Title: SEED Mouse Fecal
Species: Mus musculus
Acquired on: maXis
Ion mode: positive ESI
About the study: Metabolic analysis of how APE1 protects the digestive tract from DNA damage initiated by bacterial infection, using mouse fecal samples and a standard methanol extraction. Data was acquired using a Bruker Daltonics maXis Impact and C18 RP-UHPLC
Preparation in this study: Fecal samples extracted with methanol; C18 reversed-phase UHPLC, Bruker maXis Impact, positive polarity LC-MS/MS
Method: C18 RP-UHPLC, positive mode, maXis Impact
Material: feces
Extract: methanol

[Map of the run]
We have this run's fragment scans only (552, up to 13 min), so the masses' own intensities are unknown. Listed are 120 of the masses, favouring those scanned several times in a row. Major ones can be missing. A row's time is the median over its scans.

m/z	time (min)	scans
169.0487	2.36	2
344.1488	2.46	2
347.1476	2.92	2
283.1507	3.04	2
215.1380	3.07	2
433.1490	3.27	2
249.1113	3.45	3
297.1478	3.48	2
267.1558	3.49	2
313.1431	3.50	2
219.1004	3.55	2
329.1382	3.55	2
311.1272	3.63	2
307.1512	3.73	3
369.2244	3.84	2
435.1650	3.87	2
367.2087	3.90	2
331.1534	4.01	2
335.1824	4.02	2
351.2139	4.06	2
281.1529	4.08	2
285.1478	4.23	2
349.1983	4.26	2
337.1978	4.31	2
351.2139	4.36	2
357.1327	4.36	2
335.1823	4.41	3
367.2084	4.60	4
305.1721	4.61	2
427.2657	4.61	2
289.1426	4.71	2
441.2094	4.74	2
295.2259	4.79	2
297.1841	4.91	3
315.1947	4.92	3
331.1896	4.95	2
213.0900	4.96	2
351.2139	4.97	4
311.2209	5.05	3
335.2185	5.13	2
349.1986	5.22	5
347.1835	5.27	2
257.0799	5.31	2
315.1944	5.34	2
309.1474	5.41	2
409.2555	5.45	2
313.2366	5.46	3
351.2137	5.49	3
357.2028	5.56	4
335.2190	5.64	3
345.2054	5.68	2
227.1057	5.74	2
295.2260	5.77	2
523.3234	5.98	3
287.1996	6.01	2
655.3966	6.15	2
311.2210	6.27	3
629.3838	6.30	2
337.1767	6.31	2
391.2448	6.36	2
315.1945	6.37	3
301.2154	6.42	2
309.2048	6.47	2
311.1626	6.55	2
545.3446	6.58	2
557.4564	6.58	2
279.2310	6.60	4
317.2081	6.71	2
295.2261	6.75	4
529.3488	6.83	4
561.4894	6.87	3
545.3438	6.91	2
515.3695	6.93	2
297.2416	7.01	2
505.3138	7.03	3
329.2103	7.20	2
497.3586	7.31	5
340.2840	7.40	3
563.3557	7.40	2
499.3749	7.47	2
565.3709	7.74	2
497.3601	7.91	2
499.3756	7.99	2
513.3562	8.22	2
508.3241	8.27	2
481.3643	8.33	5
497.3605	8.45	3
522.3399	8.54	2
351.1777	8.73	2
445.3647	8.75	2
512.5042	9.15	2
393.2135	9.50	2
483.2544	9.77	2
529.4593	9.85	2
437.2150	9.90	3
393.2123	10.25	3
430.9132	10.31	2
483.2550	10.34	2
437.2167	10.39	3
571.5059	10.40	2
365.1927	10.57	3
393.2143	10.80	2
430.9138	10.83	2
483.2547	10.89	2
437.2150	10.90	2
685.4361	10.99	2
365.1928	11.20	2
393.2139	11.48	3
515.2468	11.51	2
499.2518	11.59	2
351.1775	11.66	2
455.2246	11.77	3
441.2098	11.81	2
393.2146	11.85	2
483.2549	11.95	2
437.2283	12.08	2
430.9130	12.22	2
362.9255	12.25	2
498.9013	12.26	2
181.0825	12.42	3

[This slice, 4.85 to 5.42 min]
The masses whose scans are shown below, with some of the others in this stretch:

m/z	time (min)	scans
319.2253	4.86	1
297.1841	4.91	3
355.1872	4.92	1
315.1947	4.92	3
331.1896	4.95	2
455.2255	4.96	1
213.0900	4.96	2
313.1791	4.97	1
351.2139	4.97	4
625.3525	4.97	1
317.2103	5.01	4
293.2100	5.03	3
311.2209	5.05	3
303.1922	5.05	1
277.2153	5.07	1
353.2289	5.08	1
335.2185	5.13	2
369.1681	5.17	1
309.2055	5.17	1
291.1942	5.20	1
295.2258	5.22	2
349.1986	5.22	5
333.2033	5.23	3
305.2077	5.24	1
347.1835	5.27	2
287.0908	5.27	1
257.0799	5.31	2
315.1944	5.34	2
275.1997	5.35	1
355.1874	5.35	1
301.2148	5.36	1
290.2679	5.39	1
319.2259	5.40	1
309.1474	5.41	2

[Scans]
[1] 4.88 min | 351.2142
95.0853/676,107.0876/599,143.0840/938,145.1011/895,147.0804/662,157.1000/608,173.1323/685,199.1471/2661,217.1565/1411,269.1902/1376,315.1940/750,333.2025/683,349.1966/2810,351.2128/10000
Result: Likely formula C20H30O5 ([M+H]+, ion C20H31O5+). A better scan would help confirm this. Confidence 0.85.
Peak formulas, by exact mass: 95.0853 C7H11+; 143.0840 C11H11+; 147.0804 C10H11O+; 157.1000 C12H13+; 173.1323 C13H17+; 199.1471 C15H19+; 217.1565 C15H21O+; 315.1940 C20H27O3+ (2 H2O lost); 351.2128 C20H31O5+ precursor

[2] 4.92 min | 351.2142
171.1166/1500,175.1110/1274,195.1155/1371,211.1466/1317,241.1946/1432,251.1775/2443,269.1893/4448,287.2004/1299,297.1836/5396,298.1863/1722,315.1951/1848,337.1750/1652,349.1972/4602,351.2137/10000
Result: Likely formula C20H30O5 ([M+H]+, ion C20H31O5+). A better scan would help confirm this. Confidence 0.74.
Peak formulas, by exact mass: 171.1166 C13H15+; 175.1110 C12H15O+; 241.1946 C18H25+; 251.1775 C19H23+; 269.1893 C19H25O+; 297.1836 C20H25O2+ (3 H2O lost); 351.2137 C20H31O5+ precursor

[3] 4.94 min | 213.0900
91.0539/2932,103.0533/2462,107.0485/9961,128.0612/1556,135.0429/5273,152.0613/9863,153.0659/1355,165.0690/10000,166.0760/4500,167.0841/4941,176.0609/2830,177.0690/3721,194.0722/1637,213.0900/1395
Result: The ion is C14H13O2+. Confidence 1.00.
Peak formulas, by exact mass: 91.0539 C7H7+; 103.0533 C8H7+; 107.0485 C7H7O+; 128.0612 C10H8+•; 135.0429 C8H7O2+ (C6H6 lost); 152.0613 C12H8+•; 165.0690 C13H9+ (CH4O2 lost); 166.0760 C13H10+•; 167.0841 C13H11+ (CH2O2 lost); 176.0609 C14H8+•; 177.0690 C14H9+ (2 H2O lost); 194.0722 C14H10O+•; 213.0900 C14H13O2+ precursor

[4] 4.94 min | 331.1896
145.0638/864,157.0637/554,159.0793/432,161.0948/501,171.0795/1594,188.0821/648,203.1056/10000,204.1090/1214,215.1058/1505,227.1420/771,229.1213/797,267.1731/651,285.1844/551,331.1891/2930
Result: The ion is C20H27O4+. Confidence 1.00.
Peak formulas, by exact mass: 145.0638 C10H9O+; 157.0637 C11H9O+; 159.0793 C11H11O+; 161.0948 C11H13O+; 171.0795 C12H11O+; 203.1056 C13H15O2+; 215.1058 C14H15O2+; 227.1420 C16H19O+; 229.1213 C15H17O2+; 267.1731 C19H23O+ (CH2O2 + H2O lost); 331.1891 C20H27O4+ precursor

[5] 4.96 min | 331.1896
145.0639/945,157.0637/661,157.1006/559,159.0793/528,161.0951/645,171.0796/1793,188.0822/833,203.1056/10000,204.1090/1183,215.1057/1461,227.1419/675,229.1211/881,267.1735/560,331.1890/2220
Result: The ion is C20H27O4+. Confidence 1.00.
Peak formulas, by exact mass: 145.0639 C10H9O+; 157.0637 C11H9O+; 157.1006 C12H13+; 159.0793 C11H11O+; 161.0951 C11H13O+; 171.0796 C12H11O+; 203.1056 C13H15O2+; 215.1057 C14H15O2+; 227.1419 C16H19O+; 229.1211 C15H17O2+; 267.1735 C19H23O+ (CH2O2 + H2O lost); 331.1890 C20H27O4+ precursor

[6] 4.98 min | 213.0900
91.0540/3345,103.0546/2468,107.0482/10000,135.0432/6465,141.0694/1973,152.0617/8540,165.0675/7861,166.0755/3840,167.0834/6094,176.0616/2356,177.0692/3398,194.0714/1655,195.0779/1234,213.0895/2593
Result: The ion is C14H13O2+. Confidence 1.00.
Peak formulas, by exact mass: 91.0540 C7H7+; 103.0546 C8H7+; 107.0482 C7H7O+; 135.0432 C8H7O2+ (C6H6 lost); 141.0694 C11H9+ (C3H4O2 lost); 152.0617 C12H8+•; 176.0616 C14H8+•; 177.0692 C14H9+ (2 H2O lost); 194.0714 C14H10O+•; 213.0895 C14H13O2+ precursor

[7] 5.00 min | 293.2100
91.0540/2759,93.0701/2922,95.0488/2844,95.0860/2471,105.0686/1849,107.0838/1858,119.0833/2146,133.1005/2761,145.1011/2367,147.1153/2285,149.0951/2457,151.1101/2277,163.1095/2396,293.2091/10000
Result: Likely formula C18H28O3 ([M+H]+, ion C18H29O3+). Confidence 0.75.
Peak formulas, by exact mass: 91.0540 C7H7+; 93.0701 C7H9+; 95.0488 C6H7O+; 95.0860 C7H11+; 105.0686 C8H9+; 147.1153 C11H15+; 149.0951 C10H13O+; 151.1101 C10H15O+; 293.2091 C18H29O3+ precursor

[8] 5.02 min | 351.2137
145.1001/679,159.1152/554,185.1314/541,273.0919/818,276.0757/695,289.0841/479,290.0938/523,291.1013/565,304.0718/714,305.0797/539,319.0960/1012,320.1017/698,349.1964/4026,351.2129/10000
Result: Not annotated.

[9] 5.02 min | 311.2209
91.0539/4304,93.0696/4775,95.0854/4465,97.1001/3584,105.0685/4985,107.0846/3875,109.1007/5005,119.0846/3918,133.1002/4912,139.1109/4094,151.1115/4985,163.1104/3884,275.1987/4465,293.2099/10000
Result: The ion is C18H31O4+. Confidence 1.00.
Peak formulas, by exact mass: 91.0539 C7H7+; 93.0696 C7H9+; 95.0854 C7H11+; 97.1001 C7H13+; 105.0685 C8H9+; 107.0846 C8H11+; 109.1007 C8H13+; 119.0846 C9H11+; 139.1109 C9H15O+; 151.1115 C10H15O+; 163.1104 C11H15O+; 275.1987 C18H27O2+ (2 H2O lost); 293.2099 C18H29O3+ (H2O lost)

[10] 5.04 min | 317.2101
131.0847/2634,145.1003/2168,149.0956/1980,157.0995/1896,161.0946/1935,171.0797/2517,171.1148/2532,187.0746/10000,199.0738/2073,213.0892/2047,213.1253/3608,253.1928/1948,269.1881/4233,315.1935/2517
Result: Ion formula probably C20H29O3+. Confidence 0.73.
Peak formulas, by exact mass: 131.0847 C10H11+; 149.0956 C10H13O+; 157.0995 C12H13+; 161.0946 C11H13O+; 171.0797 C12H11O+; 187.0746 C12H11O2+; 213.1253 C15H17O+; 253.1928 C19H25+ (CH2O2 + H2O lost); 269.1881 C19H25O+ (CH4O2 lost)
Possible structures for C20H28O3 [M+H]+ (probability): CC(C)(O)c1ccc2c(c1)CCC1C(C)(C(=O)O)CCCC21C, p=0.13; CC(C)c1ccc2c(c1)C(O)CC1C(C)(C(=O)O)CCCC21C, p=0.06; none of these, p=0.81

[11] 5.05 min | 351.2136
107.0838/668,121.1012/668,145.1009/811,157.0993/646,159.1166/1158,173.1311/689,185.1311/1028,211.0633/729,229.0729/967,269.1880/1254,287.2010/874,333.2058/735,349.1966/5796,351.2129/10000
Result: Fragments with one fitting formula: 173.1311 C13H17+.

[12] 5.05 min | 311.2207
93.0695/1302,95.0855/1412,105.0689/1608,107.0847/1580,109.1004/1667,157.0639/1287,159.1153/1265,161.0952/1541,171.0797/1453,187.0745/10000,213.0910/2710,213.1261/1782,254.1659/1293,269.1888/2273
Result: Ion formula probably C18H31O4+. Confidence 0.53.
Peak formulas, by exact mass: 93.0695 C7H9+; 95.0855 C7H11+; 105.0689 C8H9+; 107.0847 C8H11+; 109.1004 C8H13+; 157.0639 C11H9O+; 159.1153 C12H15+; 161.0952 C11H13O+; 171.0797 C12H11O+; 213.1261 C15H17O+

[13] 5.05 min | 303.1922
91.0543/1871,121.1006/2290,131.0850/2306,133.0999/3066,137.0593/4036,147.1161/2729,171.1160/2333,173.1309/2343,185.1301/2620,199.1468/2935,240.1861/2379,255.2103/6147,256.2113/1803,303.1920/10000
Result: Fragments with one fitting formula: 147.1161 C11H15+, 137.0593 C8H9O2+.

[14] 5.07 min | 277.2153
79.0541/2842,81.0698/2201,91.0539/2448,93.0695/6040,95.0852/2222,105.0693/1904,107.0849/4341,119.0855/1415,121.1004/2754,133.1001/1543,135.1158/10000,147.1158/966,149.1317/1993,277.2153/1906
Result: The ion is C18H29O2+. Confidence 1.00.
Peak formulas, by exact mass: 79.0541 C6H7+; 81.0698 C6H9+; 91.0539 C7H7+; 93.0695 C7H9+; 95.0852 C7H11+; 105.0693 C8H9+; 107.0849 C8H11+; 119.0855 C9H11+; 135.1158 C10H15+; 147.1158 C11H15+; 149.1317 C11H17+; 277.2153 C18H29O2+ precursor

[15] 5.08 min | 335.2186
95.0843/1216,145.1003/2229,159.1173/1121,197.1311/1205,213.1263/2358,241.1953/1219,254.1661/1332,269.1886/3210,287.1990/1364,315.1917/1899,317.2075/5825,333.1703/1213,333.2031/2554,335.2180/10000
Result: Ion formula probably C18H32NaO4+. This ion alone may not settle the call.

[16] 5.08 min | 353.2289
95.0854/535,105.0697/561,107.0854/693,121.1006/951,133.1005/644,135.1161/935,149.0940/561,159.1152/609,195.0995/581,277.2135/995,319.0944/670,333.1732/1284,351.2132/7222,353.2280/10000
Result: Fragments with one fitting formula: 135.1161 C10H15+, 107.0854 C8H11+, 105.0697 C8H9+, 95.0854 C7H11+.

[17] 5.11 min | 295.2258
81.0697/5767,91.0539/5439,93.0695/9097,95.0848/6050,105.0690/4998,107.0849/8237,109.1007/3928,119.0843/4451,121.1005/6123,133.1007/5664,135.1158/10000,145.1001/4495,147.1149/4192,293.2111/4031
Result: The ion is C18H31O3+. Confidence 1.00.
Peak formulas, by exact mass: 81.0697 C6H9+; 91.0539 C7H7+; 93.0695 C7H9+; 95.0848 C7H11+; 105.0690 C8H9+; 107.0849 C8H11+; 109.1007 C8H13+; 119.0843 C9H11+; 135.1158 C10H15+

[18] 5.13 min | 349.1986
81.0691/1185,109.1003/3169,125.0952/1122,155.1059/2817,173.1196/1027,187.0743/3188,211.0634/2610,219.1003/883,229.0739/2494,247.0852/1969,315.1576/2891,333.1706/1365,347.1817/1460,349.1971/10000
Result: Ion formula probably C20H29O5+. A better scan would help confirm this. Confidence 0.70.
Peak formulas, by exact mass: 81.0691 C6H9+; 109.1003 C8H13+; 125.0952 C8H13O+; 155.1059 C9H15O2+; 187.0743 C12H11O2+; 219.1003 C13H15O3+; 315.1576 C19H23O4+; 349.1971 C20H29O5+ precursor

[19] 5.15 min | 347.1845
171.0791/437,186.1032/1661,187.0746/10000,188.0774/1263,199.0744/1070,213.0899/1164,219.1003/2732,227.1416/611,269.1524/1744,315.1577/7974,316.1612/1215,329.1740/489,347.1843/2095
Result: The ion is C20H27O5+. Confidence 1.00.
Peak formulas, by exact mass: 171.0791 C12H11O+; 186.1032 C13H14O+•; 187.0746 C12H11O2+; 199.0744 C13H11O2+; 213.0899 C14H13O2+; 219.1003 C13H15O3+; 227.1416 C16H19O+; 269.1524 C18H21O2+ (C2H6O3 lost); 315.1577 C19H23O4+ (CH4O lost); 347.1843 C20H27O5+ precursor

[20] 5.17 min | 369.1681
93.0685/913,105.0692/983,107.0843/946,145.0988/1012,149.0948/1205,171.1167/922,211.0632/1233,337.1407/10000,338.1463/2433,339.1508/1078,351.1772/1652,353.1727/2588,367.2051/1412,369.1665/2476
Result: Mass differences fit CH4O to 337.1407. Fragments with one fitting formula: 149.0948 C10H13O+, 105.0692 C8H9+.

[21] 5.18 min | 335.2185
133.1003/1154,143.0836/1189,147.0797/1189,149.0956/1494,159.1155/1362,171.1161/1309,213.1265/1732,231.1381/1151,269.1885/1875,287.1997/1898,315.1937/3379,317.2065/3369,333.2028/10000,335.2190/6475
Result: The ion is C18H32NaO4+. This ion alone may not settle the call.

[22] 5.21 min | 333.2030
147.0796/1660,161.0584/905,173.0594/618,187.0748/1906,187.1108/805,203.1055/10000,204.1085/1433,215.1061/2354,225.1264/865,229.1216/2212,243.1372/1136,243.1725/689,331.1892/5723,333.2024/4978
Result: The ion is C18H30NaO4+. This ion alone may not settle the call.

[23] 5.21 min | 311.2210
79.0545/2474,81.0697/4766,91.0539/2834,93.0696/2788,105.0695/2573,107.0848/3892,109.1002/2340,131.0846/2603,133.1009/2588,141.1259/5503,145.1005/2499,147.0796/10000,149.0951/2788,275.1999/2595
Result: The ion is C18H31O4+. Confidence 0.97.
Peak formulas, by exact mass: 79.0545 C6H7+; 81.0697 C6H9+; 91.0539 C7H7+; 93.0696 C7H9+; 105.0695 C8H9+; 107.0848 C8H11+; 109.1002 C8H13+; 131.0846 C10H11+; 141.1259 C9H17O+; 147.0796 C10H11O+; 149.0951 C10H13O+; 275.1999 C18H27O2+ (2 H2O lost)

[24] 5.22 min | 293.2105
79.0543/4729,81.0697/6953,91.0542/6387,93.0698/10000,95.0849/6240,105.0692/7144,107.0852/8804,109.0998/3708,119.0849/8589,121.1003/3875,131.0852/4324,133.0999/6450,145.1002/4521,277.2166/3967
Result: The ion is C18H29O3+. Confidence 1.00. Likely class: Fatty Acyls.
Peak formulas, by exact mass: 79.0543 C6H7+; 81.0697 C6H9+; 91.0542 C7H7+; 93.0698 C7H9+; 95.0849 C7H11+; 105.0692 C8H9+; 107.0852 C8H11+; 109.0998 C8H13+; 119.0849 C9H11+; 131.0852 C10H11+

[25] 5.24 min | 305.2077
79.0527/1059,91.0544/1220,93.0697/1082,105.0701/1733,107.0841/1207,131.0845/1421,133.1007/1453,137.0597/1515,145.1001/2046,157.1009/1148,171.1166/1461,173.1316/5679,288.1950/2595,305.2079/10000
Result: Fragments with one fitting formula: 93.0697 C7H9+.

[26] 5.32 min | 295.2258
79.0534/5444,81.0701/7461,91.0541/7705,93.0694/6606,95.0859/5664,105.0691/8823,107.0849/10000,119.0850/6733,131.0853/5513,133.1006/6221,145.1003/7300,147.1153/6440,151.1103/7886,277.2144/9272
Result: Likely formula C18H30O3 ([M+H]+, ion C18H31O3+). Confidence 0.91. Likely class: Fatty Acyls.
Peak formulas, by exact mass: 79.0534 C6H7+; 81.0701 C6H9+; 91.0541 C7H7+; 93.0694 C7H9+; 95.0859 C7H11+; 105.0691 C8H9+; 107.0849 C8H11+; 119.0850 C9H11+; 131.0853 C10H11+; 147.1153 C11H15+; 151.1103 C10H15O+; 277.2144 C18H29O2+ (H2O lost)

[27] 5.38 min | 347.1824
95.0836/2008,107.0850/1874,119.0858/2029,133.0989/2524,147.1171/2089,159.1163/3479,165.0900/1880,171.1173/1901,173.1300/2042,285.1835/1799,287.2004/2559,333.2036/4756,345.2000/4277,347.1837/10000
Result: Fragments with one fitting formula: 165.0900 C10H13O2+, 159.1163 C12H15+, 107.0850 C8H11+.

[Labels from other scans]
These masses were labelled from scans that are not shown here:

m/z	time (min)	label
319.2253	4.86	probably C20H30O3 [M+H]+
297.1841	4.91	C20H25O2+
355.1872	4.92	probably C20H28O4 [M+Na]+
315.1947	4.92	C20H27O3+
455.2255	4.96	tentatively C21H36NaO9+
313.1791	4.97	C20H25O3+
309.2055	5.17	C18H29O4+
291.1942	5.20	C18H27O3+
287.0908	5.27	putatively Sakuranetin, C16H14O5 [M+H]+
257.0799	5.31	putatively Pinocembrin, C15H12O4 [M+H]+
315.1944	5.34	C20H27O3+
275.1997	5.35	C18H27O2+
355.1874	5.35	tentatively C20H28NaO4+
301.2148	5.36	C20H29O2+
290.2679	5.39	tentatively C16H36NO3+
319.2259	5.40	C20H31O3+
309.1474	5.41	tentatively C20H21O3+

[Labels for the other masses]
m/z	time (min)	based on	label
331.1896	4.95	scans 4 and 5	C20H27O4+
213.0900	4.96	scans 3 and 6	C14H13O2+
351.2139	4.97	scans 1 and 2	probably C20H30O5 [M+H]+
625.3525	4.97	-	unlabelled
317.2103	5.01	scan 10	tentatively C20H29O3+
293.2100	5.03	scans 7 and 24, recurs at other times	probably C18H28O3 [M+H]+ (perhaps background, or a peak's tail)
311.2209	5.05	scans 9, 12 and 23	C18H31O4+
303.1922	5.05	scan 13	unlabelled
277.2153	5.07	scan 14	C18H29O2+
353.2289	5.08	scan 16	unlabelled
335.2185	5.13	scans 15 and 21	tentatively C18H32NaO4+
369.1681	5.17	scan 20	unlabelled
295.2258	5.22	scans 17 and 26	probably C18H30O3 [M+H]+
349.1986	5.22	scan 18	tentatively C20H29O5+
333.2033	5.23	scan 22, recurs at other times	probably C18H30NaO4+ (perhaps background, or a peak's tail)
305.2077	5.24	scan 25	unlabelled
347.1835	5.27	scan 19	C20H27O5+